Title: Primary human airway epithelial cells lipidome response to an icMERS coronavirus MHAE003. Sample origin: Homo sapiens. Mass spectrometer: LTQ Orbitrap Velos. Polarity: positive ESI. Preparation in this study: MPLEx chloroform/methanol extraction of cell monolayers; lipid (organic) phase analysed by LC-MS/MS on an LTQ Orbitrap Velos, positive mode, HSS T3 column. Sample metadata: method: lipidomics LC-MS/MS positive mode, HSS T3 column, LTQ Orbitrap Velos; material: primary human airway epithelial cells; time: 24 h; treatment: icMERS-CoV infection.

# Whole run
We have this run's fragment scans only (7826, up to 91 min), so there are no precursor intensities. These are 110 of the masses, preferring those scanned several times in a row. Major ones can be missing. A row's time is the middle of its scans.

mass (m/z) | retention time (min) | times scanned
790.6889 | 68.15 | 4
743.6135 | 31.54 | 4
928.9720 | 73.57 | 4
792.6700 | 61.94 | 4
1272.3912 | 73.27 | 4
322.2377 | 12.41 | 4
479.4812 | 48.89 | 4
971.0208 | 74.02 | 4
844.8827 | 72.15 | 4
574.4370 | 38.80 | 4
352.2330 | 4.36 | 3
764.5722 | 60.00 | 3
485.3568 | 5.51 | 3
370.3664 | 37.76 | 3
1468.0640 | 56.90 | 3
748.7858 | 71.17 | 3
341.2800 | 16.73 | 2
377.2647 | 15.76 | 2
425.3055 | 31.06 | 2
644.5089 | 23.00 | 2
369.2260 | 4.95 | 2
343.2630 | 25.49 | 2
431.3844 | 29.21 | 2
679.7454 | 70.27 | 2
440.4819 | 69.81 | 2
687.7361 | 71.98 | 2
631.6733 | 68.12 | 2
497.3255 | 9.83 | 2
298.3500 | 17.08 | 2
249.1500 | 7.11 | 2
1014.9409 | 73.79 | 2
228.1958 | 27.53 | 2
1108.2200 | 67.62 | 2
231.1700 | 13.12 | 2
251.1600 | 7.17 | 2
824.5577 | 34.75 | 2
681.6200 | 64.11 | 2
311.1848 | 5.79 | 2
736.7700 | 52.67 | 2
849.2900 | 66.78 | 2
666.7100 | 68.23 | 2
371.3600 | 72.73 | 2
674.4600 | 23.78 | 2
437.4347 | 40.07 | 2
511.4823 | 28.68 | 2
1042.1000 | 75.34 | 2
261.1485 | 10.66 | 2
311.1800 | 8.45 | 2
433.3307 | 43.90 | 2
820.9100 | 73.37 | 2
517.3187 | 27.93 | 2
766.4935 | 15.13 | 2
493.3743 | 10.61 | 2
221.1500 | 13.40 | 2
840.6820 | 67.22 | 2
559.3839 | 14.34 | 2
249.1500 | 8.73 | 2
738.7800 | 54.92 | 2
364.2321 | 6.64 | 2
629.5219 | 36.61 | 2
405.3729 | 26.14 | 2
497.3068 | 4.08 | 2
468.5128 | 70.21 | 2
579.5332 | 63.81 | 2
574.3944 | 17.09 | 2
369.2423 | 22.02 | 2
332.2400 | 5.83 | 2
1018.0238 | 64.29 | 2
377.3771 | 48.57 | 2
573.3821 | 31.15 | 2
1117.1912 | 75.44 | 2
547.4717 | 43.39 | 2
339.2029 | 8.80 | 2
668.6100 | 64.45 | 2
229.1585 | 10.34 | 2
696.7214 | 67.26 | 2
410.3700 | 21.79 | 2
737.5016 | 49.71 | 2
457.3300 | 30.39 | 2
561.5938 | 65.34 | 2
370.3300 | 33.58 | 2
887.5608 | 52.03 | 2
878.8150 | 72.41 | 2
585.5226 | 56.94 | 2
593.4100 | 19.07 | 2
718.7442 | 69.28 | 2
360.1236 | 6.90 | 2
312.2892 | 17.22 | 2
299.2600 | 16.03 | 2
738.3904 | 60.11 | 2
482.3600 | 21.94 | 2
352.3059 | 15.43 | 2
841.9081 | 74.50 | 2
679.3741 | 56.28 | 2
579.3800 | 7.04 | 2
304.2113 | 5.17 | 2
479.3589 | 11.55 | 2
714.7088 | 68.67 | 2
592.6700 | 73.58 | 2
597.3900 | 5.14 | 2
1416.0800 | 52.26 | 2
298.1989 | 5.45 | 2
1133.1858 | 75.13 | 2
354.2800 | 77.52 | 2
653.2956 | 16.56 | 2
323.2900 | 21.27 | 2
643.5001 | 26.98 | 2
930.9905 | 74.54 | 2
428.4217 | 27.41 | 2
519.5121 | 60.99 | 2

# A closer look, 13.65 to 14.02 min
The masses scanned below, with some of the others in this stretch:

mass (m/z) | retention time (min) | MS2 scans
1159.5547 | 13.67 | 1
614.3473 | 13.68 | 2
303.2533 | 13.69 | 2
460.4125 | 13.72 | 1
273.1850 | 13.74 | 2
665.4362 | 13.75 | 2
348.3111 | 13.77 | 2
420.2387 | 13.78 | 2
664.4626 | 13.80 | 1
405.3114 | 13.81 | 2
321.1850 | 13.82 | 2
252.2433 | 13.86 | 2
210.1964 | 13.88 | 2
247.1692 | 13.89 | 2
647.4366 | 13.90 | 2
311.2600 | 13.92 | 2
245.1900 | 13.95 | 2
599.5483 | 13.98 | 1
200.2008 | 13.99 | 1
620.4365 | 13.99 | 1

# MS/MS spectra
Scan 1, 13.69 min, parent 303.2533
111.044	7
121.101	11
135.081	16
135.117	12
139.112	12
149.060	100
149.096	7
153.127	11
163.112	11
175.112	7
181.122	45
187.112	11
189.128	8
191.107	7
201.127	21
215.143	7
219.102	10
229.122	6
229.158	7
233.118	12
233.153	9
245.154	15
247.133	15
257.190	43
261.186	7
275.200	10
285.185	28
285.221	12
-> Ion formula probably C17H35O4+. This scan alone may not settle the call.

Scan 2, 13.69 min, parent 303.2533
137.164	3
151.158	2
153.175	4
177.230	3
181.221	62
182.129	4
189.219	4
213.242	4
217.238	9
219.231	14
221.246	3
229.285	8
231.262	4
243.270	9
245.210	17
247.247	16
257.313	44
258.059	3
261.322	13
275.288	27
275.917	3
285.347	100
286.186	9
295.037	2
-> Ion formula probably C17H35O4+. This scan alone may not settle the call. Much of the strong signal is not assigned to this ion.

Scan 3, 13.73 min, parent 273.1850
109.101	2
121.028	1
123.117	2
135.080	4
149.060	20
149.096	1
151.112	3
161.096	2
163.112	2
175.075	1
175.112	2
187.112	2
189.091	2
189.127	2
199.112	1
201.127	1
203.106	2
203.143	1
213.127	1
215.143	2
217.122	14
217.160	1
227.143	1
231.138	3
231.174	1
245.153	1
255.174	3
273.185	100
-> The ion is C18H25O2+. Estimated probability 1.00.
Assigned peaks: m/z 273.185 precursor; m/z 255.174 C18H23O+ loss of H2O; m/z 245.153 C16H21O2+ loss of C2H4; m/z 231.174 C16H23O+ loss of C2H2O; m/z 231.138 C15H19O2+ loss of C3H6; m/z 227.143 C16H19O+ loss of C2H6O; m/z 217.160 C15H21O+ loss of C3H4O; m/z 217.122 C14H17O2+ loss of C4H8; m/z 215.143 C15H19O+ loss of C3H6O; m/z 213.127 C15H17O+ loss of C3H8O; m/z 203.143 C14H19O+ loss of C4H6O; m/z 203.106 C13H15O2+ loss of C5H10; m/z 201.127 C14H17O+ loss of C4H8O; m/z 199.112 C14H15O+ loss of C4H10O; m/z 189.127 C13H17O+ loss of C5H8O; m/z 189.091 C12H13O2+ loss of C6H12; m/z 187.112 C13H15O+ loss of C5H10O; m/z 175.112 C12H15O+ loss of C6H10O; m/z 175.075 C11H11O2+ loss of C7H14; m/z 163.112 C11H15O+ loss of C7H10O; m/z 161.096 C11H13O+ loss of C7H12O; m/z 151.112 C10H15O+ loss of C8H10O; m/z 149.096 C10H13O+ loss of C8H12O; m/z 149.060 C9H9O2+ loss of C9H16; m/z 135.080 C9H11O+ loss of C9H14O; m/z 123.117 C9H15+ loss of C9H10O2; m/z 121.028 C7H5O2+ loss of C11H20; m/z 109.101 C8H13+ loss of C10H12O2

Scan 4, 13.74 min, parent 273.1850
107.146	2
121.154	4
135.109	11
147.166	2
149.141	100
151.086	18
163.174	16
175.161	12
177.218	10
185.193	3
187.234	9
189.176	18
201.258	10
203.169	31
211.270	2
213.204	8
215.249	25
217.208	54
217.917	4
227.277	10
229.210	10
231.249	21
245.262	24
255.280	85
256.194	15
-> The ion is C18H25O2+. This scan alone may not settle the call. Much of the strong signal is not assigned to this ion.

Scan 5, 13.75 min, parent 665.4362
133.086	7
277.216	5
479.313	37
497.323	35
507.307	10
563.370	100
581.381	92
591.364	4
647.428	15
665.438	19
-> Formula candidates: C34H66O10P+ 0.62; C36H61N2O9+ 0.36. The first would be C34H65O10P as [M+H]+. If C34H66O10P+: fragments: 647.428 C34H64O9P+, 591.364 C30H56O9P+, 581.381 C29H58O9P+, 563.370 C29H56O8P+, 507.307 C25H48O8P+, 497.323 C24H50O8P+, 479.313 C24H48O7P+, 277.216 C18H29O2+. Precursor loses H2O to 647.428.

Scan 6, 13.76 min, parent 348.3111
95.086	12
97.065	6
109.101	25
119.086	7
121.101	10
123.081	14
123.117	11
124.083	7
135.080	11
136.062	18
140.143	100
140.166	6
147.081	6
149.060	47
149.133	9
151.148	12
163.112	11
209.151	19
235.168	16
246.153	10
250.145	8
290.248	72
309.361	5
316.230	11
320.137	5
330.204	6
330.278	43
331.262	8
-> By mass alone: 140.143 C9H18N+, 123.117 C9H15+, 121.101 C9H13+, 119.086 C9H11+, 109.101 C8H13+, 95.086 C7H11+.

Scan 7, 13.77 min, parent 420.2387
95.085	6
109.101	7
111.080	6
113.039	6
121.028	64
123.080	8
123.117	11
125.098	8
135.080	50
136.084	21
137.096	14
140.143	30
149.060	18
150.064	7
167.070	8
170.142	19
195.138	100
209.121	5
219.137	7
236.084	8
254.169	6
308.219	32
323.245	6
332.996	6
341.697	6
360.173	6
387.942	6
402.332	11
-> By mass alone: 140.143 C9H18N+, 123.117 C9H15+, 113.039 C9H5+, 109.101 C8H13+, 95.085 C7H11+.

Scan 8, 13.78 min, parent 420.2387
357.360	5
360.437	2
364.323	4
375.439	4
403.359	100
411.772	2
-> Ion formula probably C24H30N5O2+. Much of the strong signal is not assigned to this ion.

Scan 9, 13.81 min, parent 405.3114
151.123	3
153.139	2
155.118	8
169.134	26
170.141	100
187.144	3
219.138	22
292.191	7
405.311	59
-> Ion formula probably C24H41N2O3+. This scan alone may not settle the call. Estimated probability 0.67.
Assigned peaks: m/z 405.311 precursor; m/z 292.191 C17H26NO3+ loss of C7H15N; m/z 219.138 C14H19O2+ loss of C10H22N2O; m/z 169.134 C9H17N2O+; m/z 155.118 C8H15N2O+

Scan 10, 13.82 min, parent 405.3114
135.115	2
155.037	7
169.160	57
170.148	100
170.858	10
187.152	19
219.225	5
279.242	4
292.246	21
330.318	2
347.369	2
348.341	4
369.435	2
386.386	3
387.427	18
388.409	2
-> Ion formula probably C24H41N2O3+. This scan alone may not settle the call. Much of the strong signal is not assigned to this ion.

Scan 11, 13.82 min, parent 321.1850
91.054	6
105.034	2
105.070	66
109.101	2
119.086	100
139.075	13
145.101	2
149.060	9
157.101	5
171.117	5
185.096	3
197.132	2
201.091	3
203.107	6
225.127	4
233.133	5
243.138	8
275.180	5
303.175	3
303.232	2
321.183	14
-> The ion is C22H25O2+. Estimated probability 1.00.
Assigned peaks: m/z 321.183 precursor; m/z 275.180 C21H23+ loss of CH2O2; m/z 243.138 C16H19O2+ loss of C6H6; m/z 233.133 C18H17+ loss of C4H8O2; m/z 203.107 C13H15O2+ loss of C9H10; m/z 171.117 C13H15+ loss of C9H10O2; m/z 157.101 C12H13+ loss of C10H12O2; m/z 149.060 C9H9O2+ loss of C13H16; m/z 139.075 C8H11O2+ loss of C14H14; m/z 119.086 C9H11+; m/z 105.070 C8H9+; m/z 91.054 C7H7+

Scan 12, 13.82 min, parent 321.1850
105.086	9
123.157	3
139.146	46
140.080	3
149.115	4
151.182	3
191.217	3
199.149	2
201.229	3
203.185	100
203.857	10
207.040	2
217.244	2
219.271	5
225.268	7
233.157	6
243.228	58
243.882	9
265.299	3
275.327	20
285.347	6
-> The ion is C22H25O2+. This scan alone may not settle the call. Much of the strong signal is not assigned to this ion.

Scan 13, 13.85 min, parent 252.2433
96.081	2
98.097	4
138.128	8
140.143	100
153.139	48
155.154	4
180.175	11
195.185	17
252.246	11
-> Ion C15H30N3+, likely [M+H]+ of C15H29N3; structure open. Estimated probability 0.98.
Assigned peaks: m/z 252.246 precursor; m/z 195.185 C12H23N2+ loss of C3H7N; m/z 180.175 C12H22N+ loss of C3H8N2; m/z 155.154 C9H19N2+ loss of C6H11N; m/z 153.139 C9H17N2+ loss of C6H13N; m/z 140.143 C9H18N+ loss of C6H12N2; m/z 138.128 C9H16N+ loss of C6H14N2; m/z 98.097 C6H12N+ loss of C9H18N2

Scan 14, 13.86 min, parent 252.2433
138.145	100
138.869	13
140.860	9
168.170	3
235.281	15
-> The ion is C15H30N3+. This scan alone may not settle the call. Much of the strong signal is not assigned to this ion.

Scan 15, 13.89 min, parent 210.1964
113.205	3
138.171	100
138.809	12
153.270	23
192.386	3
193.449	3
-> The ion is C12H24N3+. This scan alone may not settle the call. Much of the strong signal is not assigned to this ion.

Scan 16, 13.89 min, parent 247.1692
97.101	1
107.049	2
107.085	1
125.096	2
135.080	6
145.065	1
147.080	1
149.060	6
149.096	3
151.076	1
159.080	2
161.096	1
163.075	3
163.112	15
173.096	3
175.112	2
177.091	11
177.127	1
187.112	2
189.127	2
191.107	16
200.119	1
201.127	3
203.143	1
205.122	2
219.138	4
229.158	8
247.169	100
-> The ion is C16H23O2+. Estimated probability 1.00.
Assigned peaks: m/z 247.169 precursor; m/z 229.158 C16H21O+ loss of H2O; m/z 219.138 C14H19O2+ loss of C2H4; m/z 205.122 C13H17O2+ loss of C3H6; m/z 203.143 C14H19O+ loss of C2H4O; m/z 201.127 C14H17O+ loss of C2H6O; m/z 191.107 C12H15O2+ loss of C4H8; m/z 189.127 C13H17O+ loss of C3H6O; m/z 187.112 C13H15O+ loss of C3H8O; m/z 177.127 C12H17O+ loss of C4H6O; m/z 177.091 C11H13O2+ loss of C5H10; m/z 175.112 C12H15O+ loss of C4H8O; m/z 173.096 C12H13O+ loss of C4H10O; m/z 163.112 C11H15O+ loss of C5H8O; m/z 163.075 C10H11O2+ loss of C6H12; m/z 161.096 C11H13O+ loss of C5H10O; m/z 159.080 C11H11O+ loss of C5H12O; m/z 149.096 C10H13O+ loss of C6H10O; m/z 149.060 C9H9O2+ loss of C7H14; m/z 147.080 C10H11O+ loss of C6H12O; m/z 145.065 C10H9O+ loss of C6H14O; m/z 135.080 C9H11O+ loss of C7H12O; m/z 125.096 C8H13O+ loss of C8H10O; m/z 107.085 C8H11+ loss of C8H12O2; m/z 107.049 C7H7O+ loss of C9H16O; m/z 97.101 C7H13+ loss of C9H10O2

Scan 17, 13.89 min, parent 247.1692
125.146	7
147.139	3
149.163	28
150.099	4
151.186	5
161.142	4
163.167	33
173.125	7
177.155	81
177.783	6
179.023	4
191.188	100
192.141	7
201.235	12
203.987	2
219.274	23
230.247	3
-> The ion is C16H23O2+. This scan alone may not settle the call. Much of the strong signal is not assigned to this ion.

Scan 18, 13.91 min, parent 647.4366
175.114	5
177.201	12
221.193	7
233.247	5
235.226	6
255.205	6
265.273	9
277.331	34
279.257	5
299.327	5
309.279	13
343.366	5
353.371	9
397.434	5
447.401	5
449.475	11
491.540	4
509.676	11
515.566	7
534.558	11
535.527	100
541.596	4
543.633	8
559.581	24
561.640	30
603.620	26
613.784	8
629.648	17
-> The ion is C34H63O11+. This scan alone may not settle the call. Much of the strong signal is not assigned to this ion.

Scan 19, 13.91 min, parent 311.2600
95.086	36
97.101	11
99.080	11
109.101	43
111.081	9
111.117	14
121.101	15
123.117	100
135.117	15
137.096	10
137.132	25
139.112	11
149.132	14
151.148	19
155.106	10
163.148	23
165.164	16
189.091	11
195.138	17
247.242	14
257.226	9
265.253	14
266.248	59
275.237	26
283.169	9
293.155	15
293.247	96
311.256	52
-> Ion formula probably C19H35O3+. Estimated probability 0.74.
Assigned peaks: m/z 311.256 precursor; m/z 293.247 C19H33O2+ loss of H2O; m/z 275.237 C19H31O+ loss of 2 H2O; m/z 265.253 C18H33O+ loss of CH2O2; m/z 257.226 C19H29+ loss of 3 H2O; m/z 247.242 C18H31+ loss of CH2O2 + H2O; m/z 195.138 C12H19O2+ loss of C7H16O; m/z 165.164 C12H21+ loss of C7H14O3; m/z 163.148 C12H19+ loss of C7H16O3; m/z 155.106 C9H15O2+ loss of C10H20O; m/z 151.148 C11H19+ loss of C8H16O3; m/z 149.132 C11H17+ loss of C8H18O3; m/z 139.112 C9H15O+ loss of C10H20O2; m/z 137.132 C10H17+ loss of C9H18O3; m/z 137.096 C9H13O+ loss of C10H22O2; m/z 135.117 C10H15+ loss of C9H20O3; m/z 123.117 C9H15+ loss of C10H20O3; m/z 121.101 C9H13+ loss of C10H22O3; m/z 111.117 C8H15+; m/z 111.081 C7H11O+; m/z 109.101 C8H13+; m/z 99.080 C6H11O+; m/z 97.101 C7H13+; m/z 95.086 C7H11+

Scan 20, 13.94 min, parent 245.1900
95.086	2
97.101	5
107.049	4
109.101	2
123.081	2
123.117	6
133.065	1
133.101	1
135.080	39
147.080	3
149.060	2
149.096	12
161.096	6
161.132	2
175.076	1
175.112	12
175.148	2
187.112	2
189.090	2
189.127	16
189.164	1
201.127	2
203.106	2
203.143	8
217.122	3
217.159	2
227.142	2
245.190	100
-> The ion is C17H25O+. Estimated probability 0.93.
Assigned peaks: m/z 245.190 precursor; m/z 217.159 C15H21O+ loss of C2H4; m/z 203.143 C14H19O+ loss of C3H6; m/z 201.127 C14H17O+ loss of C3H8; m/z 189.127 C13H17O+ loss of C4H8; m/z 187.112 C13H15O+ loss of C4H10; m/z 175.148 C13H19+ loss of C4H6O; m/z 175.112 C12H15O+ loss of C5H10; m/z 161.132 C12H17+ loss of C5H8O; m/z 161.096 C11H13O+ loss of C6H12; m/z 149.096 C10H13O+ loss of C7H12; m/z 147.080 C10H11O+ loss of C7H14; m/z 135.080 C9H11O+ loss of C8H14; m/z 123.117 C9H15+ loss of C8H10O; m/z 123.081 C8H11O+ loss of C9H14; m/z 109.101 C8H13+ loss of C9H12O; m/z 107.049 C7H7O+ loss of C10H18; m/z 97.101 C7H13+ loss of C10H12O; m/z 95.086 C7H11+ loss of C10H14O

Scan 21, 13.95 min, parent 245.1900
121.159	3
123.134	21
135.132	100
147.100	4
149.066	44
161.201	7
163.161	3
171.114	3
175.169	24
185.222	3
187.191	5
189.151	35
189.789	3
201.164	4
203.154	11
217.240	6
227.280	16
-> The ion is C17H25O+. This scan alone may not settle the call. Much of the strong signal is not assigned to this ion.

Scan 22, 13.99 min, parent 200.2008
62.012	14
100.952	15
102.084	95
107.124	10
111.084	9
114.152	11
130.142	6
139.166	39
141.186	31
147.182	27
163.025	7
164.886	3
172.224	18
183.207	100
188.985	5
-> Ion formula probably C12H26NO+. Much of the strong signal is not assigned to this ion.

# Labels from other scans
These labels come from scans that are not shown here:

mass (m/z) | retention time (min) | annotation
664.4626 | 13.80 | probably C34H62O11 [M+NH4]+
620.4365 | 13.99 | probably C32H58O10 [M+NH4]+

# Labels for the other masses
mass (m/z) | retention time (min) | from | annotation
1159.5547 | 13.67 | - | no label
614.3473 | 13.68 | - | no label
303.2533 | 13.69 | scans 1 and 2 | tentatively C17H35O4+
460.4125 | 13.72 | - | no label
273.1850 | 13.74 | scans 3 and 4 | C18H25O2+
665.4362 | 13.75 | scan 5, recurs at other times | no label (perhaps background, or a peak's tail)
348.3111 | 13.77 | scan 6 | no label
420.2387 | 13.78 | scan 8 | tentatively C24H30N5O2+ (the spectrum may be mixed)
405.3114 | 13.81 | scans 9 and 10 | tentatively C24H41N2O3+
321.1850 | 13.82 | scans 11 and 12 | C22H25O2+
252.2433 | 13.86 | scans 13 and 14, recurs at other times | probably C15H29N3 [M+H]+ (perhaps background, or a peak's tail)
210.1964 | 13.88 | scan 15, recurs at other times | probably C12H24N3+ (the spectrum may be mixed) (perhaps background, or a peak's tail)
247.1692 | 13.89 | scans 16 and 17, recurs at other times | C16H23O2+ (perhaps background, or a peak's tail)
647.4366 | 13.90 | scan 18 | probably C34H63O11+ (the spectrum may be mixed)
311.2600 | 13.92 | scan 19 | tentatively C19H35O3+
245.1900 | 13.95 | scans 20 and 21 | C17H25O+
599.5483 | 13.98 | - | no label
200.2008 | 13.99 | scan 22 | tentatively C12H26NO+ (the spectrum may be mixed)